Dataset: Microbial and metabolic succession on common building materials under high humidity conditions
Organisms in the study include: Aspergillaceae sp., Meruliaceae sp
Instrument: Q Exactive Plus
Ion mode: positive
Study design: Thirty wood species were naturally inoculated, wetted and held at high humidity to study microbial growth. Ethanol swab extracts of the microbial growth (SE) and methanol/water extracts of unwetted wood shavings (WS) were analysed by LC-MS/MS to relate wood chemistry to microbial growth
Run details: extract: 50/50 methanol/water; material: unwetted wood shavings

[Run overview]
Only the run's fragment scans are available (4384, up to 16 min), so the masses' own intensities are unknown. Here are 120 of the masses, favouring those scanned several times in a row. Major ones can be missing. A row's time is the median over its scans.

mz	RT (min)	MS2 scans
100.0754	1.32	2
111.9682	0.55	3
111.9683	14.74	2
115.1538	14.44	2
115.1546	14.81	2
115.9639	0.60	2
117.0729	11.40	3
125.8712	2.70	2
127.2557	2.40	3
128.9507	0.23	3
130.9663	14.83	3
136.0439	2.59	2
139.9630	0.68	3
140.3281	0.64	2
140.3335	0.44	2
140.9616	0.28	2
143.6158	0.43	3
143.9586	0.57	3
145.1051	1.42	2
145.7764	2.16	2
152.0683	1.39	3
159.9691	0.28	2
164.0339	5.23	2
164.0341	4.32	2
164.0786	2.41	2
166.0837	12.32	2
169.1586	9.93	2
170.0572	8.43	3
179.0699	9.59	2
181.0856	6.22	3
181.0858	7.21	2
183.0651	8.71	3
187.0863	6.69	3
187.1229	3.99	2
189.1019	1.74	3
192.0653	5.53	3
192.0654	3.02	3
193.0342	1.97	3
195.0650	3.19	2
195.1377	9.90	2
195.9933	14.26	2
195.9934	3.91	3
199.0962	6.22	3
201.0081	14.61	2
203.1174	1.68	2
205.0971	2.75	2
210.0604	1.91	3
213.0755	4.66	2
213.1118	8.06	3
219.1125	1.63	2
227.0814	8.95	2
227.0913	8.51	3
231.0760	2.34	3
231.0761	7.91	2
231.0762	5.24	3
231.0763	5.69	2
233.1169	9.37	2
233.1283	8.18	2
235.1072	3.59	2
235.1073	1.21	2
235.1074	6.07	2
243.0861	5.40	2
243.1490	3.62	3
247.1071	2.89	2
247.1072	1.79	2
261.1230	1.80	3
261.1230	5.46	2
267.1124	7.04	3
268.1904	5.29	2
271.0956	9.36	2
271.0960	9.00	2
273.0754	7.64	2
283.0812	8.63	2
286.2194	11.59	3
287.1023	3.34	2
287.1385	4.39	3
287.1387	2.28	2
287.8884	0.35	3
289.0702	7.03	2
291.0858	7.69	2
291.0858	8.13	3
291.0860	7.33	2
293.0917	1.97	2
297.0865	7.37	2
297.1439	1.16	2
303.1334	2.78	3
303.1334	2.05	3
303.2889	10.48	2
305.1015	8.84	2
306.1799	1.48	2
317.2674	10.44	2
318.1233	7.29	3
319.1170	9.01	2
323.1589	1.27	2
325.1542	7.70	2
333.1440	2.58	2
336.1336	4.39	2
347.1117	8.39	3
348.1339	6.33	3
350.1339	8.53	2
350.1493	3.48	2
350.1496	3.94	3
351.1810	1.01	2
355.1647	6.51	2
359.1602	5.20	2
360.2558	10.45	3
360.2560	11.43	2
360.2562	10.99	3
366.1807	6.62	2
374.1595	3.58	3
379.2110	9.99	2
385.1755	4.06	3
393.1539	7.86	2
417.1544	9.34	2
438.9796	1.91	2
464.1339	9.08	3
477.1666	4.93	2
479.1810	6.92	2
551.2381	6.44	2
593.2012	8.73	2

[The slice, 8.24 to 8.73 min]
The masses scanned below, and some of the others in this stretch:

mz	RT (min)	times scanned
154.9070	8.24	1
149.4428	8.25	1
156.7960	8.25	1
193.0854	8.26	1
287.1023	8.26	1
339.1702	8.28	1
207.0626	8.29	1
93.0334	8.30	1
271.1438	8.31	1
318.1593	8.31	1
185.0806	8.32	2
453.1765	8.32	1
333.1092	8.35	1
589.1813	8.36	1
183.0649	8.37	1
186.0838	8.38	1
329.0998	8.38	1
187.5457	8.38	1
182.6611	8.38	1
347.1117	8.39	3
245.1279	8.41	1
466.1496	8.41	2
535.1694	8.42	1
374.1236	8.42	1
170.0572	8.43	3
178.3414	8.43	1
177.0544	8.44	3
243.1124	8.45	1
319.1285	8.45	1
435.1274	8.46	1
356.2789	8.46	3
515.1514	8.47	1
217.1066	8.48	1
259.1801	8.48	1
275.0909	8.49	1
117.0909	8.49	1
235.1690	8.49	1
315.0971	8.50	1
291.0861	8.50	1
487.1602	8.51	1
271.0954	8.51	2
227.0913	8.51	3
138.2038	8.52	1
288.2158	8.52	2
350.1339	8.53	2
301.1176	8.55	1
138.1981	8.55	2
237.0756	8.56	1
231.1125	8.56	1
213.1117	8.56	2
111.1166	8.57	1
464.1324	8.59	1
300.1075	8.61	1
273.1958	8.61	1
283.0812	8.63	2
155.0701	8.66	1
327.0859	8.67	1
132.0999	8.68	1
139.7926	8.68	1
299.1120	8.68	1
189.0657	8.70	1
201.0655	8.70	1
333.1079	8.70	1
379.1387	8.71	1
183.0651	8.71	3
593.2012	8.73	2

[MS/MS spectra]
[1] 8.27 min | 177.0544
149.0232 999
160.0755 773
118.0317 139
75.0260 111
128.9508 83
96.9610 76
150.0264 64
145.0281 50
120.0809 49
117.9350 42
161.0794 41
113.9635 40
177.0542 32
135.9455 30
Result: [M+H-H2O]+ of C10H10O4; probably Monoethyl phthalate, CCOC(=O)c1ccccc1C(=O)O or a near isomer. Some main peaks are unassigned, so the spectrum may be mixed.

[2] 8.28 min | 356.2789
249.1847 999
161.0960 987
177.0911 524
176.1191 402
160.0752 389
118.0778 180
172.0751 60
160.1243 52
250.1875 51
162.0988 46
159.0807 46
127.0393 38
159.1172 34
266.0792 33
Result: Ion formula probably C20H38NO4+. (p = 0.78).
Peaks:
118.0778: C9H10+•
159.0807: C11H11O+
160.0752: C10H10NO+
161.0960: C11H13O+
176.1191: C12H16O+•
177.0911: C11H13O2+

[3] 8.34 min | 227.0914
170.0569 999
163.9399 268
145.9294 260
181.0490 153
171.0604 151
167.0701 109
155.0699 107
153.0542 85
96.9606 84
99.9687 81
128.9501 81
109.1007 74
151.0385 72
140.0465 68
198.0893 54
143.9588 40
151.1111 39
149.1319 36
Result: Ion C11H15O5+, likely [M+H]+ of C11H14O5; structure open. (p = 0.97).
Peaks:
109.1007: C8H13+
151.0385: C8H7O3+
153.0542: C8H9O3+
155.0699: C8H11O3+
167.0701: C9H11O3+
170.0569: C8H10O4+•
181.0490: C9H9O4+

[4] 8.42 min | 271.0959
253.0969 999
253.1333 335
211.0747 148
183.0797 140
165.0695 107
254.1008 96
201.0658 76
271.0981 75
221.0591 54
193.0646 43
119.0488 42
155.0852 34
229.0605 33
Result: Composition C16H15O4+; not identified further. Some main peaks are unassigned, so the spectrum may be mixed.

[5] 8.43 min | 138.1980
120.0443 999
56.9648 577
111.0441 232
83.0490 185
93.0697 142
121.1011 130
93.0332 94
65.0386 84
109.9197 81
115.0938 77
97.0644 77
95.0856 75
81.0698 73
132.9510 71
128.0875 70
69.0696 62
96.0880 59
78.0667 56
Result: No confident match or formula.

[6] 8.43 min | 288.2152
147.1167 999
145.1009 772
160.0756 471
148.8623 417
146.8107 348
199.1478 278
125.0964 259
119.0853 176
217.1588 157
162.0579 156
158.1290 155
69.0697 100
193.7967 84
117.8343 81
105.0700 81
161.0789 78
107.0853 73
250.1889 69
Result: Ion C15H30NO4+, likely [M+NH4]+ of C15H26O4; structure open. A better scan would help confirm this. (p = 0.79).
Peaks:
69.0697: C5H9+
105.0700: C8H9+
107.0853: C8H11+
119.0853: C9H11+
125.0964: C8H13O+
145.1009: C11H13+
147.1167: C11H15+
199.1478: C15H19+
217.1588: C15H21O+

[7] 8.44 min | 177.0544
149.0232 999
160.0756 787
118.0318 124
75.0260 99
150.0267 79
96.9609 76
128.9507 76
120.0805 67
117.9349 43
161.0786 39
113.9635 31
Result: [M+H-H2O]+ of C10H10O4; probably Monoethyl phthalate, CCOC(=O)c1ccccc1C(=O)O or a near isomer. (p = 0.87).
Chance of each structure for C10H10O4 [M+H-H2O]+:
Monoethyl phthalate, CCOC(=O)c1ccccc1C(=O)O, p=20%
something else, p=80%
Peaks:
149.0232: C8H5O3+

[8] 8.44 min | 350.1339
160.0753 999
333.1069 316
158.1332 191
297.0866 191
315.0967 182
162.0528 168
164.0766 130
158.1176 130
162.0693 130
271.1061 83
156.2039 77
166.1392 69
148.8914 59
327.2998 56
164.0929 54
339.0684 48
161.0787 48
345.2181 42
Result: Ion formula probably C16H20N3O6+. A better scan would help confirm this. (p = 0.70).
Peaks:
158.1176: C8H16NO2+
160.0753: C10H10NO+
271.1061: C15H15N2O3+
297.0866: C16H13N2O4+
315.0967: C16H15N2O5+
333.1069: C16H17N2O6+

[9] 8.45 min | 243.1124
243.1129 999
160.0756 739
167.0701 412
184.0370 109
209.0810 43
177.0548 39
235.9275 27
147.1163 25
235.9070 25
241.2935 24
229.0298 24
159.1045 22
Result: Ion C14H15N2O2+, likely [M+H]+ of C14H14N2O2; structure open. (p = 0.82).
Peaks:
160.0756: C10H10NO+
243.1129: C14H15N2O2+ (precursor)

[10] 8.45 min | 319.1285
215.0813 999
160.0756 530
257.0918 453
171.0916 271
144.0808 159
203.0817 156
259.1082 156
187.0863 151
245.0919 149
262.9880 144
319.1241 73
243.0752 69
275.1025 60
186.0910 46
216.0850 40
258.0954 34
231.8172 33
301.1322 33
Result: Precursor loses C2H4O2 to 259.1082, C5H8O4 to 187.0863. Tentative formulas, best first: C16H19N2O5+, score 0.88. Top candidate: [M+H]+ of C16H18N2O5. Assuming C16H19N2O5+: assigned ions: 275.1025 C14H15N2O4+, 259.1082 C14H15N2O3+, 257.0918 C14H13N2O3+, 245.0919 C13H13N2O3+, 243.0752 C13H11N2O3+, 215.0813 C12H11N2O2+, 203.0817 C11H11N2O2+, 187.0863 C11H11N2O+, 186.0910 C12H12NO+, 171.0916 C11H11N2+, 160.0756 C10H10NO+, 144.0808 C10H10N+.

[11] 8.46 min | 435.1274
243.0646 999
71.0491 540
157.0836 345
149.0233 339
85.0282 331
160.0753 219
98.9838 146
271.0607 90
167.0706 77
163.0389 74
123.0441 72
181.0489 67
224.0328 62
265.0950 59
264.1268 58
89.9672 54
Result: Ion C21H23O10+, likely [M+H]+ of C21H22O10; structure open. (p = 0.71).
Chance of each structure for C21H22O10 [M+H]+:
Engeletin, CC1OC(OC2C(=O)c3c(O)cc(O)cc3OC2c2ccc(O)cc2)C(O)C(O)C1O, p=43%
something else, p=57%
Peaks:
71.0491: C4H7O+
85.0282: C4H5O2+
123.0441: C7H7O2+
149.0233: C8H5O3+
163.0389: C9H7O3+
167.0706: C9H11O3+
181.0489: C9H9O4+
243.0646: C14H11O4+
271.0607: C15H11O5+

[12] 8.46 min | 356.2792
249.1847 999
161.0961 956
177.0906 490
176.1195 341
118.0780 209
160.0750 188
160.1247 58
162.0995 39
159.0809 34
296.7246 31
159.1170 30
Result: Ion formula probably C20H38NO4+. (p = 0.78).
Peaks:
118.0780: C9H10+•
160.0750: C10H10NO+
161.0961: C11H13O+
176.1195: C12H16O+•
177.0906: C11H13O2+

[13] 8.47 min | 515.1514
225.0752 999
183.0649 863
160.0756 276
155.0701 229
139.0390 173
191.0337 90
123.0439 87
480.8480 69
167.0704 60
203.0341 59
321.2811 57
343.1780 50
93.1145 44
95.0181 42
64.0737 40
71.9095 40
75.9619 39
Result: Low-mass fragments fit 155.0701 C8H11O3+, 139.0390 C7H7O3+, 123.0439 C7H7O2+. Tentative formulas, best first: C21H27N2O13+, score 0.31.

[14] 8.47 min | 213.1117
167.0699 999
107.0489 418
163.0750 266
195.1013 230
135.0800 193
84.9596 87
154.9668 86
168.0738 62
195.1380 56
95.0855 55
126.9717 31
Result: Composition C11H17O4+; not identified further. (p = 1.00).
Peaks:
95.0855: C7H11+
107.0489: C7H7O+
135.0800: C9H11O+
163.0750: C10H11O2+
167.0699: C9H11O3+
195.1013: C11H15O3+

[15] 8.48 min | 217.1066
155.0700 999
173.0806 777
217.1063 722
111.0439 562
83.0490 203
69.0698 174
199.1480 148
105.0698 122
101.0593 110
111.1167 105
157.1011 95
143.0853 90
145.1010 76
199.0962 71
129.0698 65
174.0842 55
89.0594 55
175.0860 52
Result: [M+H]+ of C10H16O5; a weak lead is Lactone G (AA-DEG), O=C1CCCCC(=O)OCCOCCO1 or something close to it. (p = 0.65).
Chance of each structure:
Lactone G (AA-DEG), O=C1CCCCC(=O)OCCOCCO1 as [M+H]+, p=46%
bis(2-hydroxyethyl) hexanedioate, O=C(CCCCC(=O)OCCO)OCCO as [M+H-H2O]+, p=7%
6-[2-(2-hydroxyethoxy)ethoxy]-6-oxohexanoic acid, O=C(O)CCCCC(=O)OCCOCCO as [M+H-H2O]+, p=6%
something else, p=41%
Peaks:
69.0698: C5H9+
83.0490: C5H7O+
89.0594: C4H9O2+
101.0593: C5H9O2+
105.0698: C8H9+
111.0439: C6H7O2+
111.1167: C8H15+
155.0700: C8H11O3+
173.0806: C8H13O4+
199.0962: C10H15O4+
217.1063: C10H17O5+ (precursor)

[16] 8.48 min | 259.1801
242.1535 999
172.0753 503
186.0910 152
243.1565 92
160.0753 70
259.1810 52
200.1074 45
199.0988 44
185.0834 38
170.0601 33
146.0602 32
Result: Ion C16H23N2O+, likely [M+H]+ of C16H22N2O; structure open. (p = 0.97).
Peaks:
160.0753: C10H10NO+
172.0753: C11H10NO+
186.0910: C12H12NO+
200.1074: C13H14NO+
242.1535: C16H20NO+
259.1810: C16H23N2O+ (precursor)

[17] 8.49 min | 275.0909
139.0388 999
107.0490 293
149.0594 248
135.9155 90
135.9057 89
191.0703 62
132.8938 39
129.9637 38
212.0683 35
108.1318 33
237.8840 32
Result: Tentatively Afzelechin, Oc1ccc(C2Oc3cc(O)cc(O)c3CC2O)cc1 (C15H14O5, [M+H]+). (p = 0.66). Likely class: Flavonoids.
Chance of each structure for C15H14O5 [M+H]+:
Afzelechin, Oc1ccc(C2Oc3cc(O)cc(O)c3CC2O)cc1, p=66%
something else, p=34%
Peaks:
107.0490: C7H7O+
139.0388: C7H7O3+
149.0594: C9H9O2+
191.0703: C11H11O3+

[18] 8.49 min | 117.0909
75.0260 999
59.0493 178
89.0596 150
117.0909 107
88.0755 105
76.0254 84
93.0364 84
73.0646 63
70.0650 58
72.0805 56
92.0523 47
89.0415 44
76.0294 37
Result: Ion formula probably C6H13O2+. This spectrum alone may not be enough to confirm it. Some main peaks are unassigned, so the spectrum may be mixed.

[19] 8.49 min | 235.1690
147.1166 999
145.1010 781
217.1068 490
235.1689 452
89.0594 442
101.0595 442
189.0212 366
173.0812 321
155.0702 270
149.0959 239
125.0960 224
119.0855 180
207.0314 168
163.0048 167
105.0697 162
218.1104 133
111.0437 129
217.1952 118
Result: Composition C15H23O2+; not identified further. (p = 1.00).
Peaks:
101.0595: C5H9O2+
105.0697: C8H9+
111.0437: C6H7O2+
119.0855: C9H11+
125.0960: C8H13O+
145.1010: C11H13+
147.1166: C11H15+
149.0959: C10H13O+
235.1689: C15H23O2+ (precursor)

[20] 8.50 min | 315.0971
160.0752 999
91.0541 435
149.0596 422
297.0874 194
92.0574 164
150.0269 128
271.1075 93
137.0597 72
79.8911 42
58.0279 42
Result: Ion formula probably C16H15N2O5+. (p = 0.66).
Peaks:
58.0279: C2H4NO+
91.0541: C7H7+
137.0597: C8H9O2+
149.0596: C9H9O2+
160.0752: C10H10NO+
271.1075: C15H15N2O3+
297.0874: C16H13N2O4+

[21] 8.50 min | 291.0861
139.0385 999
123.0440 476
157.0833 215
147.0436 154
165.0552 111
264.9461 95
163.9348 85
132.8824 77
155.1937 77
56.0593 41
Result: [M+H]+ of C15H14O6, probably epicatechin, Oc1cc(O)c2c(c1)OC(c1ccc(O)c(O)c1)C(O)C2. (p = 0.80). Likely class: Flavonoids.
Chance of each structure for C15H14O6 [M+H]+:
epicatechin, Oc1cc(O)c2c(c1)OC(c1ccc(O)c(O)c1)C(O)C2, p=80%
something else, p=20%
Peaks:
123.0440: C7H7O2+
139.0385: C7H7O3+
147.0436: C9H7O2+
165.0552: C9H9O3+

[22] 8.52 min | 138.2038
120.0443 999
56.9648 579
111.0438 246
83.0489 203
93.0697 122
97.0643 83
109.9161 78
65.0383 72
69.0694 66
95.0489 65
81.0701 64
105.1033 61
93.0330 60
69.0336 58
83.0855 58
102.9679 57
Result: Unknown.

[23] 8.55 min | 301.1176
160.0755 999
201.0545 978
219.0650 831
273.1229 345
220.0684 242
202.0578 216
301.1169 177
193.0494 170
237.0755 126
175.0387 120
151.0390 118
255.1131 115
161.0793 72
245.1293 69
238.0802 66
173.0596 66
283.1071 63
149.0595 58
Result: Ion C16H17N2O4+, likely [M+H]+ of C16H16N2O4; structure open. (p = 0.81).
Peaks:
149.0595: C9H9O2+
151.0390: C8H7O3+
160.0755: C10H10NO+
173.0596: C11H9O2+
175.0387: C10H7O3+
193.0494: C10H9O4+
201.0545: C12H9O3+
219.0650: C12H11O4+
245.1293: C14H17N2O2+
255.1131: C15H15N2O2+
273.1229: C15H17N2O3+
283.1071: C16H15N2O3+
301.1169: C16H17N2O4+ (precursor)

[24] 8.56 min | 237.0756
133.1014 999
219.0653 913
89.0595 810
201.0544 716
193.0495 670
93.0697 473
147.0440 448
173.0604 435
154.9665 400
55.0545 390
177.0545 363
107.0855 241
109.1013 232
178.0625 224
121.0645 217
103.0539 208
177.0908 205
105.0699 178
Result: Ion C12H13O5+, likely [M+H]+ of C12H12O5; structure open. (p = 0.95).
Peaks:
55.0545: C4H7+
89.0595: C4H9O2+
93.0697: C7H9+
103.0539: C8H7+
105.0699: C8H9+
107.0855: C8H11+
121.0645: C8H9O+
147.0440: C9H7O2+
173.0604: C11H9O2+
177.0545: C10H9O3+
178.0625: C10H10O3+•
193.0495: C10H9O4+
201.0544: C12H9O3+
219.0653: C12H11O4+

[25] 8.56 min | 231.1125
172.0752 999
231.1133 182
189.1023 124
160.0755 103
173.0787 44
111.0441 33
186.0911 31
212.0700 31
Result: Ion C13H15N2O2+, likely [M+H]+ of C13H14N2O2; structure open. (p = 0.82).
Peaks:
160.0755: C10H10NO+
172.0752: C11H10NO+
189.1023: C11H13N2O+
231.1133: C13H15N2O2+ (precursor)

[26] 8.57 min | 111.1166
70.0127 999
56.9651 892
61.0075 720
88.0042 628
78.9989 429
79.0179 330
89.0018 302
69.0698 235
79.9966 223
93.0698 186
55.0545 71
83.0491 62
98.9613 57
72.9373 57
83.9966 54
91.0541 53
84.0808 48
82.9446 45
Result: Composition C8H15+; not identified further. May be an in-source fragment. Some main peaks are unassigned, so the spectrum may be mixed.

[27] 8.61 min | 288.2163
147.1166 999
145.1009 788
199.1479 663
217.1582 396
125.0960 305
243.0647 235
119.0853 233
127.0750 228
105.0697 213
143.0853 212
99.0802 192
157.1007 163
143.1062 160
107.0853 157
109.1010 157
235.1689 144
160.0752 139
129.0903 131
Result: Ion C15H30NO4+, likely [M+NH4]+ of C15H26O4; structure open. (p = 0.98).
Peaks:
99.0802: C6H11O+
105.0697: C8H9+
107.0853: C8H11+
109.1010: C8H13+
119.0853: C9H11+
125.0960: C8H13O+
127.0750: C7H11O2+
129.0903: C7H13O2+
143.0853: C11H11+
143.1062: C8H15O2+
145.1009: C11H13+
147.1166: C11H15+
157.1007: C12H13+
199.1479: C15H19+
217.1582: C15H21O+
235.1689: C15H23O2+

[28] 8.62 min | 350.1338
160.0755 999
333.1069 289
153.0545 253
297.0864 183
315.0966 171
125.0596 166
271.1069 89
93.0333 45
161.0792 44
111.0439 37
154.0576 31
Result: Ion formula probably C16H20N3O6+. (p = 0.72).
Peaks:
93.0333: C6H5O+
125.0596: C7H9O2+
153.0545: C8H9O3+
160.0755: C10H10NO+
271.1069: C15H15N2O3+
297.0864: C16H13N2O4+
315.0966: C16H15N2O5+
333.1069: C16H17N2O6+

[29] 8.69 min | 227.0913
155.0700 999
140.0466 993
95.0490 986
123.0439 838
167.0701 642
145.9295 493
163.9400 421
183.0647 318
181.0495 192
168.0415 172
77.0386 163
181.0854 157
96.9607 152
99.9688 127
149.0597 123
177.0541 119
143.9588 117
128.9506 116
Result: Ion C11H15O5+, likely [M+H]+ of C11H14O5; structure open. (p = 0.98).
Peaks:
77.0386: C6H5+
95.0490: C6H7O+
123.0439: C7H7O2+
140.0466: C7H8O3+•
149.0597: C9H9O2+
155.0700: C8H11O3+
167.0701: C9H11O3+
168.0415: C8H8O4+•
177.0541: C10H9O3+
181.0495: C9H9O4+
181.0854: C10H13O3+
183.0647: C9H11O4+

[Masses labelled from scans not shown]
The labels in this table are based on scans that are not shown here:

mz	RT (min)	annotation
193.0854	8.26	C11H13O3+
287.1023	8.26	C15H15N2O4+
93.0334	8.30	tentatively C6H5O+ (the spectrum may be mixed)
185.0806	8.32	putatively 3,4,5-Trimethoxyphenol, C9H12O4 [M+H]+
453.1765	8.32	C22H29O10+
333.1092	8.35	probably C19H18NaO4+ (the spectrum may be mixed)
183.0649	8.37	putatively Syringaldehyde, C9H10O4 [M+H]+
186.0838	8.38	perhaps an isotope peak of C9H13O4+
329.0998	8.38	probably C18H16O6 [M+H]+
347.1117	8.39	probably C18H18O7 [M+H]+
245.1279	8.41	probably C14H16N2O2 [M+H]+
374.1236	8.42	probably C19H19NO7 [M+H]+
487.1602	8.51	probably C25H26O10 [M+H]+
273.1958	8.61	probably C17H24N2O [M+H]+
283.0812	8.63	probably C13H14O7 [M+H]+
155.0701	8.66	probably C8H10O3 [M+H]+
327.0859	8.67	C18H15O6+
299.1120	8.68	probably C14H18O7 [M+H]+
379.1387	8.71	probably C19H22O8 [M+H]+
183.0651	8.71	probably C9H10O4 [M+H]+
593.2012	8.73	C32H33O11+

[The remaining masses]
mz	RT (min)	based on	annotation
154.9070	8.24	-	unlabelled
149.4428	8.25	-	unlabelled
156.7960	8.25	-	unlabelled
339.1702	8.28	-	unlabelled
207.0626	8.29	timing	probably [M+Na]+ of the molecule that gives 185.0806 (putatively 3,4,5-Trimethoxyphenol)
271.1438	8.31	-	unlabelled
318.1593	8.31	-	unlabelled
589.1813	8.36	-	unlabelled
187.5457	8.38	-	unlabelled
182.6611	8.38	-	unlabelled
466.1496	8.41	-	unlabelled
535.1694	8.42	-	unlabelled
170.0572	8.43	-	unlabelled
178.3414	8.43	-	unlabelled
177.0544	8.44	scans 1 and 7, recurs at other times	likely Monoethyl phthalate or an isomer, C10H10O4 [M+H-H2O]+ (the spectrum may be mixed), usually a lab contaminant (perhaps background, or a peak's tail)
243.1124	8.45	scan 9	probably C14H14N2O2 [M+H]+
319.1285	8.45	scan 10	unlabelled
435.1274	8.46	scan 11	probably C21H22O10 [M+H]+
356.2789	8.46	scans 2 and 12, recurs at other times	tentatively C20H38NO4+ (perhaps background, or a peak's tail)
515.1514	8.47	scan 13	unlabelled
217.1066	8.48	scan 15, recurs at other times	tentatively Lactone G (AA-DEG) or an isomer, C10H16O5 [M+H]+, usually a lab contaminant (perhaps background, or a peak's tail)
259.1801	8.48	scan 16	probably C16H22N2O [M+H]+
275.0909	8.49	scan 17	tentatively Afzelechin, C15H14O5 [M+H]+
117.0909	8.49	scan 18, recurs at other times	tentatively C6H13O2+ (the spectrum may be mixed) (perhaps background, or a peak's tail)
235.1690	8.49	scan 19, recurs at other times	C15H23O2+ (perhaps background, or a peak's tail)
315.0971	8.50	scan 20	tentatively C16H15N2O5+
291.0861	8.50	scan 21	likely epicatechin, C15H14O6 [M+H]+
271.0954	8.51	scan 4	probably C16H15O4+ (the spectrum may be mixed)
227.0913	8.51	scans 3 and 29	probably C11H14O5 [M+H]+
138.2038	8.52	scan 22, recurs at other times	unlabelled (perhaps background, or a peak's tail)
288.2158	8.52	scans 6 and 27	probably C15H26O4 [M+NH4]+
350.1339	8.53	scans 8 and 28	tentatively C16H20N3O6+
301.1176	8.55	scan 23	probably C16H16N2O4 [M+H]+
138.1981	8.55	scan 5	unlabelled
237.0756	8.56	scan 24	probably C12H12O5 [M+H]+
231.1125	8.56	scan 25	probably C13H14N2O2 [M+H]+
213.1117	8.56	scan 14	C11H17O4+
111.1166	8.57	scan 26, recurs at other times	probably C8H15+ (the spectrum may be mixed) (perhaps background, or a peak's tail)
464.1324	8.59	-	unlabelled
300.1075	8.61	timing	probably [M+NH4]+ of the molecule that gives 283.0812 (C13H14O7)
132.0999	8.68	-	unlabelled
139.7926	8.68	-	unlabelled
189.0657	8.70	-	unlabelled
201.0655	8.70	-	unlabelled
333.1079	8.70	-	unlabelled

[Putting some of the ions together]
- At 8.32 min, 2 masses probably come from one molecule, putatively 3,4,5-Trimethoxyphenol (C9H12O4): 185.0806 [M+H]+ and 207.0626 [M+Na]+.
- At 8.63 min, 2 masses probably come from one molecule, C13H14O7: 283.0812 [M+H]+ and 300.1075 [M+NH4]+.